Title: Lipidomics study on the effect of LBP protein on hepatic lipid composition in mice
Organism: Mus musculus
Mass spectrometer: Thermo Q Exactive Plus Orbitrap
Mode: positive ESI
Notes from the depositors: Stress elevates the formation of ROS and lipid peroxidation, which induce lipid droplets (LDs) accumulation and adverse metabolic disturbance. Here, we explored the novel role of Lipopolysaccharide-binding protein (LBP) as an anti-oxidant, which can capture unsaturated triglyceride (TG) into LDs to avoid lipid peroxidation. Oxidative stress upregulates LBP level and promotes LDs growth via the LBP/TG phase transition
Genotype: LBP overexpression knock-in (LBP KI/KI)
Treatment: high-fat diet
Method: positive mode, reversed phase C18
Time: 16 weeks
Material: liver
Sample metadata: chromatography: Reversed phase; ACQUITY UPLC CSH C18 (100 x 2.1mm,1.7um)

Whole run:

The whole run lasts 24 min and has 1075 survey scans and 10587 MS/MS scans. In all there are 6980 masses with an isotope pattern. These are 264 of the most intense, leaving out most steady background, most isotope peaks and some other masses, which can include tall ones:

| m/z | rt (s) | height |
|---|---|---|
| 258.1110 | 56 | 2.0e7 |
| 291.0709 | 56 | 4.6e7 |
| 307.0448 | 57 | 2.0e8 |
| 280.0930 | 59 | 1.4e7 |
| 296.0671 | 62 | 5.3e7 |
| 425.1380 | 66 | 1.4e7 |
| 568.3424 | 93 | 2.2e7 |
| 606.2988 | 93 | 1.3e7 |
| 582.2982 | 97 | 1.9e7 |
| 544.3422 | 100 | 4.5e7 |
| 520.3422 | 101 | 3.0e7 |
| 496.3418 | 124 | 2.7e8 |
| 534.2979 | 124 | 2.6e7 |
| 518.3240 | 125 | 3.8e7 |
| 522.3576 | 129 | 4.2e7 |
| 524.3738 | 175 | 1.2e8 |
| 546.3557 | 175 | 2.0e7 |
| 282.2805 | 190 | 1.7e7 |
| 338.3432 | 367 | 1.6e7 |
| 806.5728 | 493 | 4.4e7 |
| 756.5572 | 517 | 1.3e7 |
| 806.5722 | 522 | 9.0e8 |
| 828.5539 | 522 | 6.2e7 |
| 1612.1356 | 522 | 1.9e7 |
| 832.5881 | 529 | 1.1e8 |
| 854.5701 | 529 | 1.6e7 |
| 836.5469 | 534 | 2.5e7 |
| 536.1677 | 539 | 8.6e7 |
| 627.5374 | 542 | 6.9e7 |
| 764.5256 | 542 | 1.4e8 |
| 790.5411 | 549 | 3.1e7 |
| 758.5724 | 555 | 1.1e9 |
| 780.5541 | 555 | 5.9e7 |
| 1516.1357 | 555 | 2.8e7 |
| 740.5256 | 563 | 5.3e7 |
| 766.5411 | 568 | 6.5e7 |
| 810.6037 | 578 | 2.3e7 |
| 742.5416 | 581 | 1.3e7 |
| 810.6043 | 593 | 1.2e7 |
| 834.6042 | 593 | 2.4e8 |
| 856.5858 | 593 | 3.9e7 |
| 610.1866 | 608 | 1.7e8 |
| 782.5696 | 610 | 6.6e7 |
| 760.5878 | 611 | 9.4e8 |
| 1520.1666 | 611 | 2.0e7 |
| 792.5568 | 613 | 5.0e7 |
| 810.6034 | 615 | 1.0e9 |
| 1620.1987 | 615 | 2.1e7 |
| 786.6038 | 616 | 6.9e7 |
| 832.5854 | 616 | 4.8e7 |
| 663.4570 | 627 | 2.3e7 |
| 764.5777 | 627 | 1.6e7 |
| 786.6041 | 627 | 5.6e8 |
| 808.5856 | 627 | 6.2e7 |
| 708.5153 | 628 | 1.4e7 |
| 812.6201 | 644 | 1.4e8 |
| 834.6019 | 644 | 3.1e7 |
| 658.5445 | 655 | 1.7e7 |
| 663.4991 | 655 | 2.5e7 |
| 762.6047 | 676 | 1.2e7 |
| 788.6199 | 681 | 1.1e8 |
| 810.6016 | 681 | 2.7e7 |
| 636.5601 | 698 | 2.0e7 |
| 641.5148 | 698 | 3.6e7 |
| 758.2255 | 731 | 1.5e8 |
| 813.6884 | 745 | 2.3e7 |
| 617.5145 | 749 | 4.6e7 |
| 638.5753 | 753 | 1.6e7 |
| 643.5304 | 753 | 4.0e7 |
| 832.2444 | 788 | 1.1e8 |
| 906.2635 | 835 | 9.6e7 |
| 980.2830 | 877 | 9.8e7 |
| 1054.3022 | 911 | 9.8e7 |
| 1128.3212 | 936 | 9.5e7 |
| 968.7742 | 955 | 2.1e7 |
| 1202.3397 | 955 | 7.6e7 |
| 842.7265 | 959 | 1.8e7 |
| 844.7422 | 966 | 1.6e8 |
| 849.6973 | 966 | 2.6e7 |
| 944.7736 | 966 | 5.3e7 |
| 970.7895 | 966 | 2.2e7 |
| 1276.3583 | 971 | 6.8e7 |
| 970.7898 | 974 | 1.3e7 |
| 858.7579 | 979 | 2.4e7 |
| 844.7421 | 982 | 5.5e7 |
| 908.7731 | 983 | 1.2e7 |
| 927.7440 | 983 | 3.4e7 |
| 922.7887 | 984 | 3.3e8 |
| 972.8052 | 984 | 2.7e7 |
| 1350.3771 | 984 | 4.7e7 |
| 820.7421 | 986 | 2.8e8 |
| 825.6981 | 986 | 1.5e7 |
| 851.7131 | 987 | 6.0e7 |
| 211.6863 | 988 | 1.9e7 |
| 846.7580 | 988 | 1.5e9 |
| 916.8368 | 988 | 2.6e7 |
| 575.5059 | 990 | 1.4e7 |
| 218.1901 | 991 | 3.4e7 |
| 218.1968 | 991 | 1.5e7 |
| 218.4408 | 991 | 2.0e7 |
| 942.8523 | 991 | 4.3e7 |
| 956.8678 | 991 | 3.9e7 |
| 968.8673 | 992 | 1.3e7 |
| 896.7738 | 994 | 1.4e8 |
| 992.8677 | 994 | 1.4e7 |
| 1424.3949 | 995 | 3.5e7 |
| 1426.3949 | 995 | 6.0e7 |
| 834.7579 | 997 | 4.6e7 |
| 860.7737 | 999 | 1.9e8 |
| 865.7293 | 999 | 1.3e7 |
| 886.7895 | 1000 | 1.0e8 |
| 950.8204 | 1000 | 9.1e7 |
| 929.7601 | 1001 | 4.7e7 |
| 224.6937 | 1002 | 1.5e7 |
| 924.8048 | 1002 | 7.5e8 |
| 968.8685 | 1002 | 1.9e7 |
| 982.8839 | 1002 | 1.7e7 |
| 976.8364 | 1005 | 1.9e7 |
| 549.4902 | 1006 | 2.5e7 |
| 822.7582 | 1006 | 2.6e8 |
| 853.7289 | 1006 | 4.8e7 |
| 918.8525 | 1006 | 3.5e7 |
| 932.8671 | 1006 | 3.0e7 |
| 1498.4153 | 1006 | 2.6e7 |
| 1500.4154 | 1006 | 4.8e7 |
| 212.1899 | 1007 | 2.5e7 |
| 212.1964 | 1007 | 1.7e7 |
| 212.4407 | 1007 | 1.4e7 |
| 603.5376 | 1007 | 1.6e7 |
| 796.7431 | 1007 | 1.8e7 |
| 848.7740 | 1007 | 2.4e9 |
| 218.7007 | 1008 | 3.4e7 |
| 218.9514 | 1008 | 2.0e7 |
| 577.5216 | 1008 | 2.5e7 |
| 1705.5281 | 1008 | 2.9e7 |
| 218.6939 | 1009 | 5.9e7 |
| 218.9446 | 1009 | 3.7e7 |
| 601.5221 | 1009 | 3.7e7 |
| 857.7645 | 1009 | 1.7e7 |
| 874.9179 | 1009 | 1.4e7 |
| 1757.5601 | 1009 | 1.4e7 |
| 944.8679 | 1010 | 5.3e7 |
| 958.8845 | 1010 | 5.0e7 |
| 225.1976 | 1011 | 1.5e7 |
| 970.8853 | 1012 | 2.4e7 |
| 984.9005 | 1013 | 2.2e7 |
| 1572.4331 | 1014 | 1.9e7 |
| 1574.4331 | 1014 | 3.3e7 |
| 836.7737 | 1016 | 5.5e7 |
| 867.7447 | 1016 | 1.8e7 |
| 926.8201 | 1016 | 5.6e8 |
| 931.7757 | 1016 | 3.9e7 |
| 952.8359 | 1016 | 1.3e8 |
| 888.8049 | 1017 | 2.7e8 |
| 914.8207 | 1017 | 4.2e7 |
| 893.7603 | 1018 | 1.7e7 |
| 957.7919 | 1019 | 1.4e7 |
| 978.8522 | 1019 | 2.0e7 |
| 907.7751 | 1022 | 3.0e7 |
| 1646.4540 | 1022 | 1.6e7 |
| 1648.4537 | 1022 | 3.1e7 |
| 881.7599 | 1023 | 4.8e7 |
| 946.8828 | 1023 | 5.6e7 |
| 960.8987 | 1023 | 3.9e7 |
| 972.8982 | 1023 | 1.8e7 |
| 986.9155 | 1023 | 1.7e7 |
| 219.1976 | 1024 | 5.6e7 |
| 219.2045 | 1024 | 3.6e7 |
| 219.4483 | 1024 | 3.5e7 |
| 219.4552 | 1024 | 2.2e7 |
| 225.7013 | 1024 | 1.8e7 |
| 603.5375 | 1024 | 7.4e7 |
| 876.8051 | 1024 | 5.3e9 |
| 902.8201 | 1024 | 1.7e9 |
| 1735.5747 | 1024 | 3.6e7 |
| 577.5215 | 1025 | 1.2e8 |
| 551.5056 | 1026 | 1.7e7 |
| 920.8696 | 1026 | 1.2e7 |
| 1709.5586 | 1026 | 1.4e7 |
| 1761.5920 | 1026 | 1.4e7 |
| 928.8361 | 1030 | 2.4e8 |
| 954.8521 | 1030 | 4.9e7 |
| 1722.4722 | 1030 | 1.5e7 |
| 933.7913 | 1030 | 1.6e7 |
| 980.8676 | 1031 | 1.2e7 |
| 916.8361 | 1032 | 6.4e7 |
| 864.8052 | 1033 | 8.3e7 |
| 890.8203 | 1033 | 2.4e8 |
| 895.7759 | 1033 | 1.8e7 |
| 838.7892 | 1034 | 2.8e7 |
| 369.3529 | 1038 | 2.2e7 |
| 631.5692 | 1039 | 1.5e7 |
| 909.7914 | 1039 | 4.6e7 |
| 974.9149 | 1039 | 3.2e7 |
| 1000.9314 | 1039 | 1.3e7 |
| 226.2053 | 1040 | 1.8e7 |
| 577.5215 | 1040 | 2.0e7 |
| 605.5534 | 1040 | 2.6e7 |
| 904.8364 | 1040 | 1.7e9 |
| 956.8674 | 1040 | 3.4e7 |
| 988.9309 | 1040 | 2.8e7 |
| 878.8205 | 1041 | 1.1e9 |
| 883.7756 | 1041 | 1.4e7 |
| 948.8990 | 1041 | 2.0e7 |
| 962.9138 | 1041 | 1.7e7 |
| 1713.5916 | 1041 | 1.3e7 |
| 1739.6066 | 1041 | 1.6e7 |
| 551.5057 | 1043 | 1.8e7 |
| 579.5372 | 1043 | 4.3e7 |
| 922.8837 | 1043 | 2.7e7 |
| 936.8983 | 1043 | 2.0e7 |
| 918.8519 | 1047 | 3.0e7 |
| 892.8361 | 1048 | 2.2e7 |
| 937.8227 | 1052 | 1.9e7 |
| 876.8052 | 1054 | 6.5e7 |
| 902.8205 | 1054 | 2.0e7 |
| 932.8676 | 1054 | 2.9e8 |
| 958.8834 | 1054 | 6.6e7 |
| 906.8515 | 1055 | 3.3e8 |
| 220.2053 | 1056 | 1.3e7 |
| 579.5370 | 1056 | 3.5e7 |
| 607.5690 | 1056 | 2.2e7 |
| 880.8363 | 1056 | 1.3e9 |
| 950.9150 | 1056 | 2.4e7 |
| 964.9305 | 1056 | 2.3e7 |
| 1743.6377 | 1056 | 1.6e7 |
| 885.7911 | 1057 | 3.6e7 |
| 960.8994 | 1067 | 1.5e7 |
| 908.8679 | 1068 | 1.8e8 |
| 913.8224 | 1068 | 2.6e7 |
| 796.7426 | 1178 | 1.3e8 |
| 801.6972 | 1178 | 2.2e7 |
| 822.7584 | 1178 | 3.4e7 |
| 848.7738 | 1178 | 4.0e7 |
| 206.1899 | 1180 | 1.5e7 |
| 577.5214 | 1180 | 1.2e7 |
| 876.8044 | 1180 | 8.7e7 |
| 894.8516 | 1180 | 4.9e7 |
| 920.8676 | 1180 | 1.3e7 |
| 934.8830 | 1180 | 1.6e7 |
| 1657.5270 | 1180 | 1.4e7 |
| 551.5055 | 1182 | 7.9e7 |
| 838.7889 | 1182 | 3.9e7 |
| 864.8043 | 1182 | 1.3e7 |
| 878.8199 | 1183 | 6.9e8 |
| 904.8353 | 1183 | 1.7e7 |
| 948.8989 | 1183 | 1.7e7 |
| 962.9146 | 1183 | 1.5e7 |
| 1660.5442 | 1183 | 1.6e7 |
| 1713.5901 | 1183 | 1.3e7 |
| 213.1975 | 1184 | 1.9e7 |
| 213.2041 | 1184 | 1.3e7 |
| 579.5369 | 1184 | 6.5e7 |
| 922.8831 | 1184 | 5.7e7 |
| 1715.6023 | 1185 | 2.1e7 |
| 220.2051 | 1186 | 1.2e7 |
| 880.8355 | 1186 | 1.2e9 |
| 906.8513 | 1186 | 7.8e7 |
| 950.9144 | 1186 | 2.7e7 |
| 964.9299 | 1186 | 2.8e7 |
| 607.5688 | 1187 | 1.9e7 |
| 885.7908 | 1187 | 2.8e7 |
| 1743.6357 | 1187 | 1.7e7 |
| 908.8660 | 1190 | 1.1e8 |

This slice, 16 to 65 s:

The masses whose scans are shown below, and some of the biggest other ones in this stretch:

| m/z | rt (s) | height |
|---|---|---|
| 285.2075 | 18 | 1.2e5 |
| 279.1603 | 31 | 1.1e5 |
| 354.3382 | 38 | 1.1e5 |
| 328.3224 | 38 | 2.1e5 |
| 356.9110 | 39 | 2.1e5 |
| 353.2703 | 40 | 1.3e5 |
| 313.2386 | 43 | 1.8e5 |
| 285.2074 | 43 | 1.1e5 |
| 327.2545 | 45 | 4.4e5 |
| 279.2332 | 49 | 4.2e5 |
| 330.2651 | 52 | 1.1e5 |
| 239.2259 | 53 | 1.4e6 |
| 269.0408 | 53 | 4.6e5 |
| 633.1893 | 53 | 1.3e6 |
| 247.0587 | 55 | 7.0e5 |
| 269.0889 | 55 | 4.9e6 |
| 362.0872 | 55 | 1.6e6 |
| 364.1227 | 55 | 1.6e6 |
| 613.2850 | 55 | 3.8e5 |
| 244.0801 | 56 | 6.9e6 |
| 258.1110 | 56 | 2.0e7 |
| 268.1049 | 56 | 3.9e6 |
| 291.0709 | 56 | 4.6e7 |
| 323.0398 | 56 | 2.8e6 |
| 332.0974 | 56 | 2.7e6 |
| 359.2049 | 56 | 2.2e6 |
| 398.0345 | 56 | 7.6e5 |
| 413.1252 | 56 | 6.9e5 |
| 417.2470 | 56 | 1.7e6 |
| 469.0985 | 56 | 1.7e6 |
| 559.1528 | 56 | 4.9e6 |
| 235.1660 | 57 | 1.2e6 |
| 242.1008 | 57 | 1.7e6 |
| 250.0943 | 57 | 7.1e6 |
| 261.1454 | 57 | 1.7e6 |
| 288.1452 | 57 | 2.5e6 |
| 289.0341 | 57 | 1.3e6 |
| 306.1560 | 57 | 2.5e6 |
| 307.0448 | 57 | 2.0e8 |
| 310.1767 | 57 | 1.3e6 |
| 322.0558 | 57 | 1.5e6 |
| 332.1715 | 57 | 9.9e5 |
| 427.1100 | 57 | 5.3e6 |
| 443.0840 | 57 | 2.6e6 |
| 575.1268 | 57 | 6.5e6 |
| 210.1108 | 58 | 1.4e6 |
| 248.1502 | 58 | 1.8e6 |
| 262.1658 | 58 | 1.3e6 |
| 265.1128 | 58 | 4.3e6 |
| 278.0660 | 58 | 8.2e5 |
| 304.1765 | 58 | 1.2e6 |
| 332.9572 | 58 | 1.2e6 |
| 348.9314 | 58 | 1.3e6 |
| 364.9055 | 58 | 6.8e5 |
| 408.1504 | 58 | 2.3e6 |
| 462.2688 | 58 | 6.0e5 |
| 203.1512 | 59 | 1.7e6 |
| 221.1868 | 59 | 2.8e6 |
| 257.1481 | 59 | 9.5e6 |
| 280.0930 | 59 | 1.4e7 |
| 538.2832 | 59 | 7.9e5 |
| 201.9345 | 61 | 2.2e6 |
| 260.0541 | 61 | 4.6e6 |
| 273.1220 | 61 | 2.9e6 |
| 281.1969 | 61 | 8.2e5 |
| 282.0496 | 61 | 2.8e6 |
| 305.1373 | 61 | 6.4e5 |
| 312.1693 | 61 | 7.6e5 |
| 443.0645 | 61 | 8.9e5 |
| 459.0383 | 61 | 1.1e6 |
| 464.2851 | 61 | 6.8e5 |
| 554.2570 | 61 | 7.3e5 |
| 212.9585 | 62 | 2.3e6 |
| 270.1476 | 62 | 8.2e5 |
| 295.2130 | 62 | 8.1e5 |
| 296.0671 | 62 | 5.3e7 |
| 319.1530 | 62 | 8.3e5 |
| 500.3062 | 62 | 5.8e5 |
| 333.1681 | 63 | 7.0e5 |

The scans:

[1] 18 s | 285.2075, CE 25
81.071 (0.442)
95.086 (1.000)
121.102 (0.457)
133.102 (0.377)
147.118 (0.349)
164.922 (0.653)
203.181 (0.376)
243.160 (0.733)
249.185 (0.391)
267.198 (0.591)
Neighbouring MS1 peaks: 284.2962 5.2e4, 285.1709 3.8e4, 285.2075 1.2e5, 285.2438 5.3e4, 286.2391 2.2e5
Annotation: The ion is C16H29O4+. (p = 0.98).
Peak assignments:
81.071 = C6H9+
95.086 = C7H11+
121.102 = C9H13+
133.102 = C10H13+
147.118 = C11H15+
203.181 = C15H23+
243.160 = C13H23O4+ loss of C3H6
267.198 = C16H27O3+ loss of H2O

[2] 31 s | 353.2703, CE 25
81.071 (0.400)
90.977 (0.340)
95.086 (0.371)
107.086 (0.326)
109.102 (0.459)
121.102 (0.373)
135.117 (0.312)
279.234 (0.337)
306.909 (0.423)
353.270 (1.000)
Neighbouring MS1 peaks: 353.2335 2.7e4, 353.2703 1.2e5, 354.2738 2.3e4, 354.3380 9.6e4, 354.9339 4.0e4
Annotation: The ion is C21H37O4+. (p = 0.91).
Peak assignments:
81.071 = C6H9+
95.086 = C7H11+
107.086 = C8H11+
109.102 = C8H13+
121.102 = C9H13+
135.117 = C10H15+
279.234 = C18H31O2+ loss of C3H6O2
353.270 = precursor

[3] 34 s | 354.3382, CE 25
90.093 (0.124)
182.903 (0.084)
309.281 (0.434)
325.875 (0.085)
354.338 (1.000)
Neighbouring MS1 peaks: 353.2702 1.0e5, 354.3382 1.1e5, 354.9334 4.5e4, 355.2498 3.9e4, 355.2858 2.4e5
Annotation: C22H44NO2+; most likely C22H43NO2 as [M+H]+. No structure assigned. (p = 0.98). Likely class: Fatty Acyls.
Candidates for C22H43NO2 [M+H]+, with the chance of each:
2-(dimethylamino)ethyl (Z)-octadec-9-enoate, CCCCCCCCC=CCCCCCCCC(=O)OCCN(C)C, p=0.23
1-(dimethylamino)ethyl (Z)-octadec-9-enoate, CCCCCCCCC=CCCCCCCCC(=O)OC(C)N(C)C, p=0.12
other, p=0.65
Peak assignments:
90.093 = C4H12NO+
309.281 = C20H37O2+ loss of C2H7N
354.338 = precursor

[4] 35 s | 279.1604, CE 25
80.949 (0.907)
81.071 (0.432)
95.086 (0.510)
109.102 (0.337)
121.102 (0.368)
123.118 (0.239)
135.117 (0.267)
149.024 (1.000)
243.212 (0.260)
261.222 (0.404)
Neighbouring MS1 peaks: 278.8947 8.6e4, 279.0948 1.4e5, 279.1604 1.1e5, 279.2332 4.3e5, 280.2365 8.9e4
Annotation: The ion is C16H23O4+. (p = 0.98).
Peak assignments:
81.071 = C6H9+
95.086 = C7H11+
109.102 = C8H13+
121.102 = C9H13+
123.118 = C9H15+
135.117 = C10H15+
149.024 = C8H5O3+

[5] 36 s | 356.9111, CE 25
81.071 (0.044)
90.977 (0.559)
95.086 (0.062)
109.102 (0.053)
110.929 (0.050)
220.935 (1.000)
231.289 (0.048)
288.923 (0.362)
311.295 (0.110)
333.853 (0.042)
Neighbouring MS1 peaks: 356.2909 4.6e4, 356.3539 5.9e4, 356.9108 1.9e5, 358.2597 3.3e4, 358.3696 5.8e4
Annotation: Low-mass fragments fit 109.102 C8H13+, 95.086 C7H11+.

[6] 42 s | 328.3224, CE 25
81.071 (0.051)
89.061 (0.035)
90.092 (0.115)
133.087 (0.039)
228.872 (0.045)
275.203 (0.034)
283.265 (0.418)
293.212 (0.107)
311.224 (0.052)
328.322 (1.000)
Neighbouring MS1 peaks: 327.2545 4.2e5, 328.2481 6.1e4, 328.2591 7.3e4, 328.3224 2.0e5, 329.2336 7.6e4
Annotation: The ion is C20H42NO2+. (p = 0.99).
Candidates for C20H41NO2 [M+H]+, with the chance of each:
2-(dimethylamino)ethyl hexadecanoate, CCCCCCCCCCCCCCCC(=O)OCCN(C)C, p=0.25
1-(dimethylamino)ethyl hexadecanoate, CCCCCCCCCCCCCCCC(=O)OC(C)N(C)C, p=0.07
N-ethyl-N-(2-hydroxyethyl)hexadecanamide, CCCCCCCCCCCCCCCC(=O)N(CC)CCO, p=0.06
other, p=0.62
Peak assignments:
81.071 = C6H9+
90.092 = C4H12NO+
283.265 = C18H35O2+ loss of C2H7N
328.322 = precursor

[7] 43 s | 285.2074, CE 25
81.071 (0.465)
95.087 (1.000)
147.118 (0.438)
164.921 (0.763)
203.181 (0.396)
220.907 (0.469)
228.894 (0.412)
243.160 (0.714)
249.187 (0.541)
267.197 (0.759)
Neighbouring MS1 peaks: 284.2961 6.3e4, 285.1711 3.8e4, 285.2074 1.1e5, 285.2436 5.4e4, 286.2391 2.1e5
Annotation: The ion is C16H29O4+. (p = 0.98).
Peak assignments:
81.071 = C6H9+
95.087 = C7H11+
147.118 = C11H15+
203.181 = C15H23+
243.160 = C13H23O4+ loss of C3H6
249.187 = C16H25O2+ loss of 2 H2O
267.197 = C16H27O3+ loss of H2O

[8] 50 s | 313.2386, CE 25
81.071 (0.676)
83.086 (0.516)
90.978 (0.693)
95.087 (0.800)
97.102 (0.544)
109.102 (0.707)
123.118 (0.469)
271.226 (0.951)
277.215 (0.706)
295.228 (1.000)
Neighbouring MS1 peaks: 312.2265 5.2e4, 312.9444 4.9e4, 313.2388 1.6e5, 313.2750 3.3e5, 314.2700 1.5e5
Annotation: The ion is C18H33O4+. (p = 0.98).
Peak assignments:
81.071 = C6H9+
83.086 = C6H11+
95.087 = C7H11+
97.102 = C7H13+
109.102 = C8H13+
123.118 = C9H15+
295.228 = C18H31O3+ loss of H2O

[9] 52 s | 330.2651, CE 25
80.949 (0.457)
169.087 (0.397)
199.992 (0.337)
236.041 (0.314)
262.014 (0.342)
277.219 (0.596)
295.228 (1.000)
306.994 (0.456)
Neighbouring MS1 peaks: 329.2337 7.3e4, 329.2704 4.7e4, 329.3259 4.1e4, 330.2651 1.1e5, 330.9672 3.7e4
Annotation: The ion is C18H36NO4+. (p = 0.91).
Peak assignments:
169.087 = C9H13O3+
277.219 = C18H29O2+ loss of 2 H2O + NH3
295.228 = C18H31O3+ loss of H2O + NH3

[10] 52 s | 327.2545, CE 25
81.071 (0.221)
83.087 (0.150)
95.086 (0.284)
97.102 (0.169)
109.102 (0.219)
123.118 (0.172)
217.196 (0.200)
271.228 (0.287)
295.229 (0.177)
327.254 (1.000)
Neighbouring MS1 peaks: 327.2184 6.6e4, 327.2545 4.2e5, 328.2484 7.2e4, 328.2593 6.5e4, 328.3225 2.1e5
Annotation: The ion is C19H35O4+. (p = 0.97).
Peak assignments:
81.071 = C6H9+
83.087 = C6H11+
95.086 = C7H11+
97.102 = C7H13+
109.102 = C8H13+
123.118 = C9H15+
217.196 = C16H25+
295.229 = C18H31O3+ loss of CH4O
327.254 = precursor

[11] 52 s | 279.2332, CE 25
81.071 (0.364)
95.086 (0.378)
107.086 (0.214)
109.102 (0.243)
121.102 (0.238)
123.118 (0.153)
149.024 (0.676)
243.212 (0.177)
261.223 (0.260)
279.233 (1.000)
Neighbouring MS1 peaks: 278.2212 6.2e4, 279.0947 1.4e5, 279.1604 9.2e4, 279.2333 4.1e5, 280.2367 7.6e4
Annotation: The ion is C18H31O2+. (p = 1.00). Likely class: Fatty Acyls.
Peak assignments:
81.071 = C6H9+
95.086 = C7H11+
107.086 = C8H11+
109.102 = C8H13+
121.102 = C9H13+
123.118 = C9H15+
243.212 = C18H27+ loss of 2 H2O
261.223 = C18H29O+ loss of H2O
279.233 = precursor

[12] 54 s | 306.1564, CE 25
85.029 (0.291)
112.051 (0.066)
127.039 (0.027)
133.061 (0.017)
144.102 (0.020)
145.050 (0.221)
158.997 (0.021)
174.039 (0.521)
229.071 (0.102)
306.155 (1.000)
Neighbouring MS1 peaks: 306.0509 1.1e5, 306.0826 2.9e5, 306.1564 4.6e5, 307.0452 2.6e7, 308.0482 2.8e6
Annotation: The ion is C13H24NO7+.

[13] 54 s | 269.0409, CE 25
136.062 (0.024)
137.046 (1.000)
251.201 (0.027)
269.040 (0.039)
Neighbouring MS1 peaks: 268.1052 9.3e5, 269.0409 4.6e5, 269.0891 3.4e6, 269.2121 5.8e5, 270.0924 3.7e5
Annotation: [M+Na]+ of C6H15O8P; best candidate, uncertain: glycero-3-phospho-(1'-glycerol), O=P(O)(OCC(O)CO)OCC(O)CO. Another ion of the same compound would help confirm this. (p = 0.67) The spectrum may be mixed.
Peak assignments:
137.046 = C4H9O5+
269.040 = precursor

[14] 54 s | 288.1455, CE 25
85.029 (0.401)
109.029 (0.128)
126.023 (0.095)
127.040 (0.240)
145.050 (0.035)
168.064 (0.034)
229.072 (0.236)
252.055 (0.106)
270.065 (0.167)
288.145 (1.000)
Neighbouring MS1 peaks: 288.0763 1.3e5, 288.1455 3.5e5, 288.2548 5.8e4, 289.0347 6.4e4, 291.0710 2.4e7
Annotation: Neutral losses: C3H9N to 229.072. Low-mass fragments fit 109.029 C6H5O2+, 85.029 C4H5O2+.

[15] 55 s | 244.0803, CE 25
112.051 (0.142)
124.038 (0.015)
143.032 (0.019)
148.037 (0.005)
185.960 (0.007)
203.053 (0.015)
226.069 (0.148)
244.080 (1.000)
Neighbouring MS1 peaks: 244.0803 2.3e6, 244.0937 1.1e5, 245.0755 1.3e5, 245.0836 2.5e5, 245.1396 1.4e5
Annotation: The ion is C8H15NNaO6+. (p = 1.00). Likely class: Organooxygen compounds.
Peak assignments:
124.038 = C4H7NNaO2+
143.032 = C4H8NaO4+
244.080 = precursor

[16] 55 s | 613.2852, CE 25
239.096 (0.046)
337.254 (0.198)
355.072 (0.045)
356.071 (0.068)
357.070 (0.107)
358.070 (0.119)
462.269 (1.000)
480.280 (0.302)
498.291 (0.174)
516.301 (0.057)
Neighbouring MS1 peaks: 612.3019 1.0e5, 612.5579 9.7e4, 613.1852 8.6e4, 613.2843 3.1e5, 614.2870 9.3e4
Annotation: C26H49N2O10S2+; most likely C26H45NO10S2 as [M+NH4]+. No structure assigned. (p = 0.75). Likely class: Steroids and steroid derivatives.
Candidates for C26H45NO10S2 [M+NH4]+, with the chance of each:
3-Sulfocholyltaurine, CC(CCC(=O)NCCS(=O)(=O)O)C1CCC2C3C(O)CC4CC(OS(=O)(=O)O)CCC4(C)C3CC(O)C12C, p=0.20
CC(CCC(=O)NCCS(=O)(=O)O)C1CCC2C3C(OS(=O)(=O)O)CC4CC(O)CCC4(C)C3CC(O)C12C, p=0.04
CC(CCC(=O)NCCS(=O)(=O)O)C1CCC2C3C(O)CC4CC(O)CCC4(C)C3CC(OS(=O)(=O)O)C12C (in silico), p=0.03
other, p=0.73
Peak assignments:
355.072 = C12H19O10S+
357.070 = C12H21O8S2+

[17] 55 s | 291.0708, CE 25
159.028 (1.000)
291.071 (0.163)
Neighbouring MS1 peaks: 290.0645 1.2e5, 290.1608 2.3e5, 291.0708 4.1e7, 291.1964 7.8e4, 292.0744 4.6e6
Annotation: [M+Na]+ of C10H12N4O5, probably Inosine, O=c1nc[nH]c2c1ncn2C1OC(CO)C(O)C1O. (p = 0.85) Likely class: Purine nucleosides. Another ion of the same compound would help confirm this.

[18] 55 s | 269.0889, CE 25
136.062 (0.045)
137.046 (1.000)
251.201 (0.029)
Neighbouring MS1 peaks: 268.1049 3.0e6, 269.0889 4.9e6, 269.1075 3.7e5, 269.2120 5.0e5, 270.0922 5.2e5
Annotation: Elutes with scan 17, and the two masses fit one molecule, C10H12N4O5, as [M+Na]+ there and [M+H]+ here. [M+H]+ of C10H12N4O5, probably Inosine, O=c1nc[nH]c2c1ncn2C1OC(CO)C(O)C1O. (p = 0.85). Likely class: Purine nucleosides. This scan alone may not settle the call.
Candidates for C10H12N4O5 [M+H]+, with the chance of each:
Inosine, O=c1nc[nH]c2c1ncn2C1OC(CO)C(O)C1O, p=0.85
other, p=0.15
Peak assignments:
136.062 = C4H10NO4+
137.046 = C5H5N4O+ from *n1cnc2c(=O)nc[nH]c21

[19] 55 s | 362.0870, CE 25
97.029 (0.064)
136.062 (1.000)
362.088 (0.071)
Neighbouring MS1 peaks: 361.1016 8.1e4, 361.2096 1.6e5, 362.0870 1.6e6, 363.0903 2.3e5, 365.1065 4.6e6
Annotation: [M+H]+ of C11H16N5O7P, probably COP(=O)(O)OCC1OC(n2cnc3c(N)ncnc32)C(O)C1O. (p = 0.71). Likely class: Purine nucleotides.
Candidates for C11H16N5O7P [M+H]+, with the chance of each:
COP(=O)(O)OCC1OC(n2cnc3c(N)ncnc32)C(O)C1O, p=0.71
other, p=0.29
Peak assignments:
97.029 = C5H5O2+
362.088 = precursor

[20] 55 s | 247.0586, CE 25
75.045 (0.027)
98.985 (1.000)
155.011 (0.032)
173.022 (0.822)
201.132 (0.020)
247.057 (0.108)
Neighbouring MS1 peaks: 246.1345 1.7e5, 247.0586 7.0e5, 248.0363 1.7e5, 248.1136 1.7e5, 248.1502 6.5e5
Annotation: Comes out with scan 13, and together they fit one molecule, C6H15O8P, as [M+Na]+ there and [M+H]+ here. [M+H]+ of C6H15O8P, probably glycero-3-phospho-(1'-glycerol), O=P(O)(OCC(O)CO)OCC(O)CO. (p = 0.72).
Candidates for C6H15O8P [M+H]+, with the chance of each:
glycero-3-phospho-(1'-glycerol), O=P(O)(OCC(O)CO)OCC(O)CO, p=0.72
O=P(O)(OCC(O)CO)OC(CO)CO, p=0.04
other, p=0.24
Peak assignments:
98.985 = H4O4P+
173.022 = C3H10O6P+ loss of C3H6O2

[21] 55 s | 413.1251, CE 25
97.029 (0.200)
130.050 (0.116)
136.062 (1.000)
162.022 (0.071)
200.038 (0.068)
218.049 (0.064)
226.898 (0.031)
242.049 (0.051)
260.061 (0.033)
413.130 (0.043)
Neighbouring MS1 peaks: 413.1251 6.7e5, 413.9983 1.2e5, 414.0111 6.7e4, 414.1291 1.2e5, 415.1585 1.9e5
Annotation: C15H21N6O6S+; most likely C15H20N6O6S as [M+H]+. No structure assigned. (p = 0.99). Likely class: 5'-deoxyribonucleosides.
Candidates for C15H20N6O6S [M+H]+, with the chance of each:
CC(=O)NC(CSCC1OC(n2cnc3c(N)ncnc32)C(O)C1O)C(=O)O (in silico), p=0.22
other, p=0.78
Peak assignments:
97.029 = C5H5O2+
130.050 = C5H8NO3+
413.130 = precursor

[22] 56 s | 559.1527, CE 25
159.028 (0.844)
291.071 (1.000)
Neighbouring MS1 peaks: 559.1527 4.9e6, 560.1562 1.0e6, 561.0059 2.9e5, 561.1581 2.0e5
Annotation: Elutes with scan 17, and together they fit one molecule, C10H12N4O5, as [M+Na]+ there and [2M+Na]+ here. The ion is then C20H24N8NaO10+.

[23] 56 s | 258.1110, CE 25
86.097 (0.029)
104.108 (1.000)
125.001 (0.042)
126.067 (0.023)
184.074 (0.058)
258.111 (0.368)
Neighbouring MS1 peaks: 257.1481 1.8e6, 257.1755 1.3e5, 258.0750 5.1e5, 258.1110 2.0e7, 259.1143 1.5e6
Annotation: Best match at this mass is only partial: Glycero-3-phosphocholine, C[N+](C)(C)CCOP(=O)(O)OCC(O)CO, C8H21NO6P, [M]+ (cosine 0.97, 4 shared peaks). Ranked ion formulas (unconfirmed): C8H21NO6P+, score 0.80. If C8H21NO6P+: fragment formulas: 184.074 C5H15NO4P+, 125.001 C2H6O4P+, 104.108 C5H14NO+.

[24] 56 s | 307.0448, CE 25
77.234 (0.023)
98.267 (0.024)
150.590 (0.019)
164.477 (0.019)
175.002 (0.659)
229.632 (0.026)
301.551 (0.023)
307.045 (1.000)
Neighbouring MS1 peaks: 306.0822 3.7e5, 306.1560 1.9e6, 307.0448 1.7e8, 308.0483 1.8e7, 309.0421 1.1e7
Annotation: Appears at about the same time as scan 17, and together they fit one molecule, C10H12N4O5, as [M+Na]+ there and [M+K]+ here. [M+K]+ of C10H12N4O5, probably Inosine, O=c1nc[nH]c2c1ncn2C1OC(CO)C(O)C1O. (p = 0.79) Likely class: Purine nucleosides. Another ion of the same compound would help confirm this.

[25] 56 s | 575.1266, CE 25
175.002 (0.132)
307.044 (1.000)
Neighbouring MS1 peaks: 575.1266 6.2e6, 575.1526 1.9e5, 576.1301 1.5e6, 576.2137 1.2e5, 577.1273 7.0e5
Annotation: Appears at about the same time as scan 17, and the two masses fit one molecule, C10H12N4O5, as [M+Na]+ there and [2M+K]+ here. That would make the ion C20H24KN8O10+.

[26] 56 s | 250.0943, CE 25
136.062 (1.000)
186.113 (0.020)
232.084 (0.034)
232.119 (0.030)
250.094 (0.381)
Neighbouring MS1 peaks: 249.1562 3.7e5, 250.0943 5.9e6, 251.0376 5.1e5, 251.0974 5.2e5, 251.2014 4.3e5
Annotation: The ion is C10H12N5O3+. (p = 1.00).
Peak assignments:
136.062 = C5H6N5+
250.094 = precursor

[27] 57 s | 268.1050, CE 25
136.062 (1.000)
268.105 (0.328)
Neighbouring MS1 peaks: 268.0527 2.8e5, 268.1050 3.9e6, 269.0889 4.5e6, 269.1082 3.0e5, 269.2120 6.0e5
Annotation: C10H14N5O4+; most likely C10H13N5O4 as [M+H]+. No structure assigned. (p = 0.70). Likely class: Purine nucleosides.
Candidates for C10H13N5O4 [M+H]+, with the chance of each:
Adenosine, Nc1ncnc2c1ncn2C1OC(CO)C(O)C1O, p=0.46
2-(6-aminopurin-9-yl)-5-methoxyoxolane-3,4-diol, COC1OC(n2cnc3c(N)ncnc32)C(O)C1O, p=0.07
2-(hydroxymethyl)-5-(2-imino-1H-purin-9-yl)oxolane-3,4-diol, N=c1nc2c(c[nH]1)ncn2C1OC(CO)C(O)C1O, p=0.03
other, p=0.44
Peak assignments:
136.062 = C5H6N5+
268.105 = precursor

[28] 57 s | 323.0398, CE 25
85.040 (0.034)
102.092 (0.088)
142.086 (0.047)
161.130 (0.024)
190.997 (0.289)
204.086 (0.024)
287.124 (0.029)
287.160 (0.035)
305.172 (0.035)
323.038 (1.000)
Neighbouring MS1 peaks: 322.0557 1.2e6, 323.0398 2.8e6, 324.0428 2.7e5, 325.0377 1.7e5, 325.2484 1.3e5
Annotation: Ranked ion formulas (unconfirmed): C8H12N4O8P+, score 0.34. Neutral losses: C5H8O4 to 190.997. Low-mass fragments fit 85.040 C3H5N2O+.

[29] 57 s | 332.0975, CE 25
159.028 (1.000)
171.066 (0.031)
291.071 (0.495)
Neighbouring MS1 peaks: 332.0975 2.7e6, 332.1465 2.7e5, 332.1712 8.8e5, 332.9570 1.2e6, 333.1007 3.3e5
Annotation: The ion is C12H15N5NaO5+. Another ion of the same compound would help confirm this. (p = 0.96)

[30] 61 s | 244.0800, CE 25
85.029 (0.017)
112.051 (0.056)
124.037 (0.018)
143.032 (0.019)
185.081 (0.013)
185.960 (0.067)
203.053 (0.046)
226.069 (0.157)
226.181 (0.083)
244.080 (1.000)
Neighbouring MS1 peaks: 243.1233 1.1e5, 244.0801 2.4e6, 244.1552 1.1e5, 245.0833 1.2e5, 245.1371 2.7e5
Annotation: C8H15NNaO6+; most likely C8H15NO6 as [M+Na]+. No structure assigned.

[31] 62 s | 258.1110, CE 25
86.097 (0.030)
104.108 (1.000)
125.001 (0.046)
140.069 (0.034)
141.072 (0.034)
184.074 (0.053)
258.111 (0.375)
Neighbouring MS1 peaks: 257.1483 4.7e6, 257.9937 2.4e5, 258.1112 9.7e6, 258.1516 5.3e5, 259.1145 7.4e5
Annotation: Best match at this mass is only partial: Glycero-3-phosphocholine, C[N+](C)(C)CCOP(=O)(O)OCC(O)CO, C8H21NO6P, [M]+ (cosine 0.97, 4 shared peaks). Ranked ion formulas (unconfirmed): C8H21NO6P+, score 0.84. If C8H21NO6P+: fragment formulas: 184.074 C5H15NO4P+, 125.001 C2H6O4P+, 104.108 C5H14NO+.

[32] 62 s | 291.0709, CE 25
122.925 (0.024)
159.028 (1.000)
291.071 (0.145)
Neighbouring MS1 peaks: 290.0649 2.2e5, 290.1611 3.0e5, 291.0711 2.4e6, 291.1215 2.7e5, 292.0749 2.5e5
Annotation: [M+Na]+ of C10H12N4O5, probably Inosine, O=c1nc[nH]c2c1ncn2C1OC(CO)C(O)C1O. (p = 0.83). Likely class: Purine nucleosides. Another ion of the same compound would help confirm this.
Peak assignments:
159.028 = C5H4N4NaO+
291.071 = precursor

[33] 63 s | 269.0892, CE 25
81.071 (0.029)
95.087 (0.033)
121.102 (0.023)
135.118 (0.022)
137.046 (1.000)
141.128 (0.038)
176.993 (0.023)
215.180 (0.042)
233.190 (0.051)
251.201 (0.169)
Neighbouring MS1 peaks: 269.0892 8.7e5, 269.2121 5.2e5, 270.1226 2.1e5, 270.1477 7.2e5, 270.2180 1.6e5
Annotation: Elutes with scan 17, and the two masses fit one molecule, C10H12N4O5, as [M+Na]+ there and [M+H]+ here. [M+H]+ of C10H12N4O5; best candidate, uncertain: Inosine, O=c1nc[nH]c2c1ncn2C1OC(CO)C(O)C1O. (p = 0.52).
Candidates for C10H12N4O5 [M+H]+, with the chance of each:
Inosine, O=c1nc[nH]c2c1ncn2C1OC(CO)C(O)C1O, p=0.52
Allopurinol riboside, OCC1OC(n2ncc3c(O)ncnc32)C(O)C1O, p=0.19
other, p=0.29
Peak assignments:
137.046 = C5H5N4O+

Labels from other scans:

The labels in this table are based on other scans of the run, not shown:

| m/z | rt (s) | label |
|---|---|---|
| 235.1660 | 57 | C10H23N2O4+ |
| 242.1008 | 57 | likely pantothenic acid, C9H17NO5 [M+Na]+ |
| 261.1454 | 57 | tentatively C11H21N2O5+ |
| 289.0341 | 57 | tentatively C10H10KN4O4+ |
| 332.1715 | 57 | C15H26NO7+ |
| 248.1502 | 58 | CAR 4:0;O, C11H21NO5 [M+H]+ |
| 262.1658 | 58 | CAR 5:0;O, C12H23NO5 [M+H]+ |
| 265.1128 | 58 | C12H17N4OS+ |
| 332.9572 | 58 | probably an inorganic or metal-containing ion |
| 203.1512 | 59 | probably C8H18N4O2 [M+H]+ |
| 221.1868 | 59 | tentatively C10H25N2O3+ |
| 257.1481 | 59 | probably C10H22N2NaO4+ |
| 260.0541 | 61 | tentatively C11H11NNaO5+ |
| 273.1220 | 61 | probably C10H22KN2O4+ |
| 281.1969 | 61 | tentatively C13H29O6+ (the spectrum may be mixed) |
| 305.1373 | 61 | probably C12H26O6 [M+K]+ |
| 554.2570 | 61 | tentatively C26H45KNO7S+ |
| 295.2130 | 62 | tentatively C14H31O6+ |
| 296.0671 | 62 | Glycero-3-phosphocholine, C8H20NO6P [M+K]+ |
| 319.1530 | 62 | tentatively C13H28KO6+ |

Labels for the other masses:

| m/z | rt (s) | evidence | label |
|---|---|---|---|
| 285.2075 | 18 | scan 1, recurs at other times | C16H29O4+ (perhaps background, or a peak's tail) |
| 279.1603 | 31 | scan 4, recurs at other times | C16H23O4+ (perhaps background, or a peak's tail) |
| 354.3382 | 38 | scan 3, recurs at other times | probably C22H43NO2 [M+H]+ (perhaps background, or a peak's tail) |
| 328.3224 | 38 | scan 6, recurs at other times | C20H42NO2+ (perhaps background, or a peak's tail) |
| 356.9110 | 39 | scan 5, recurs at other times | not assigned (perhaps background, or a peak's tail) |
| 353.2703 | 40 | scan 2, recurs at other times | C21H37O4+ (perhaps background, or a peak's tail) |
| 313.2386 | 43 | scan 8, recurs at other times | C18H33O4+ (perhaps background, or a peak's tail) |
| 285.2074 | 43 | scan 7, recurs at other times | C16H29O4+ (perhaps background, or a peak's tail) |
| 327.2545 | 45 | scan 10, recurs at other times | C19H35O4+ (perhaps background, or a peak's tail) |
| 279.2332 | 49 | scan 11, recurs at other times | C18H31O2+ (perhaps background, or a peak's tail) |
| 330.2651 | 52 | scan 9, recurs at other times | C18H36NO4+ (perhaps background, or a peak's tail) |
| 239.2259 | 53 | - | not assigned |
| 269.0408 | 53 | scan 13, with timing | probably [M+Na]+ of the molecule that gives 247.0587 (likely glycero-3-phospho-(1'-glycerol)) |
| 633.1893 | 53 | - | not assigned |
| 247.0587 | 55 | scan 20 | likely glycero-3-phospho-(1'-glycerol), C6H15O8P [M+H]+ |
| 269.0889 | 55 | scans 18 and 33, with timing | probably [M+H]+ of the molecule that gives 307.0448 (likely Inosine) |
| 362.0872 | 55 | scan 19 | likely COP(=O)(O)OCC1OC(n2cnc3c(N)ncnc32)C(O)C1O, C11H16N5O7P [M+H]+ |
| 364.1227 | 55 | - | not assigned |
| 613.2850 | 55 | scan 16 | probably C26H45NO10S2 [M+NH4]+ |
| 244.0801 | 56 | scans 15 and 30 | probably C8H15NO6 [M+Na]+ |
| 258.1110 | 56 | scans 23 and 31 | not assigned |
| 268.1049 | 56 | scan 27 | probably C10H13N5O4 [M+H]+ |
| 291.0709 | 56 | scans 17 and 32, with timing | probably [M+Na]+ of the molecule that gives 307.0448 (likely Inosine) |
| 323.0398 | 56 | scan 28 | not assigned |
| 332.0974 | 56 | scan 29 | probably C12H15N5NaO5+ |
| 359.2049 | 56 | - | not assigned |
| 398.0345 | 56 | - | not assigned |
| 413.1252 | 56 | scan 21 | probably C15H20N6O6S [M+H]+ |
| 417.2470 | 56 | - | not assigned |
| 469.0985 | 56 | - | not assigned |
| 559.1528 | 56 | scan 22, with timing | probably [2M+Na]+ of the molecule that gives 307.0448 (likely Inosine) |
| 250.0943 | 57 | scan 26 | C10H12N5O3+ |
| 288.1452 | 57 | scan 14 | not assigned |
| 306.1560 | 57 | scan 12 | probably C13H24NO7+ |
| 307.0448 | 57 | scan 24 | likely Inosine, C10H12N4O5 [M+K]+ |
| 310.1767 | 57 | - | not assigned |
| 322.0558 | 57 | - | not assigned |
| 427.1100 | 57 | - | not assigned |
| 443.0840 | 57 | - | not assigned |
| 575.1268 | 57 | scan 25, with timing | probably [2M+K]+ of the molecule that gives 307.0448 (likely Inosine) |
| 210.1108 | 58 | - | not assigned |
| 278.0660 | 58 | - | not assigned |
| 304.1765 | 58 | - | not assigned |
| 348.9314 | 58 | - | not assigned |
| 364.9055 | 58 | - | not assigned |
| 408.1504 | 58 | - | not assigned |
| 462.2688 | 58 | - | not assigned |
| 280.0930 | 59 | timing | probably [M+Na]+ of the molecule that gives 296.0671 (Glycero-3-phosphocholine) |
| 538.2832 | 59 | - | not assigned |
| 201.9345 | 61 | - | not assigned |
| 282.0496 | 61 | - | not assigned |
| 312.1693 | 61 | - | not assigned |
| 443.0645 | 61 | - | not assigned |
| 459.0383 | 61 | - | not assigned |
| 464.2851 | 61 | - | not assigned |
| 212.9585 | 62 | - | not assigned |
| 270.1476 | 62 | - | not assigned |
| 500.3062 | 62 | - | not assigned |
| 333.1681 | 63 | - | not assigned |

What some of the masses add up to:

- At 55 s, 2 masses probably come from one molecule, likely glycero-3-phospho-(1'-glycerol) (C6H15O8P): 247.0587 [M+H]+ and 269.0408 [M+Na]+.
- At 57 s, 5 masses probably come from one molecule, likely Inosine (C10H12N4O5): 307.0448 [M+K]+, 269.0889 [M+H]+, 291.0709 [M+Na]+, 559.1528 [2M+Na]+ and 575.1268 [2M+K]+.
- At 62 s, 2 masses probably come from one molecule, Glycero-3-phosphocholine (C8H20NO6P): 296.0671 [M+K]+ and 280.0930 [M+Na]+.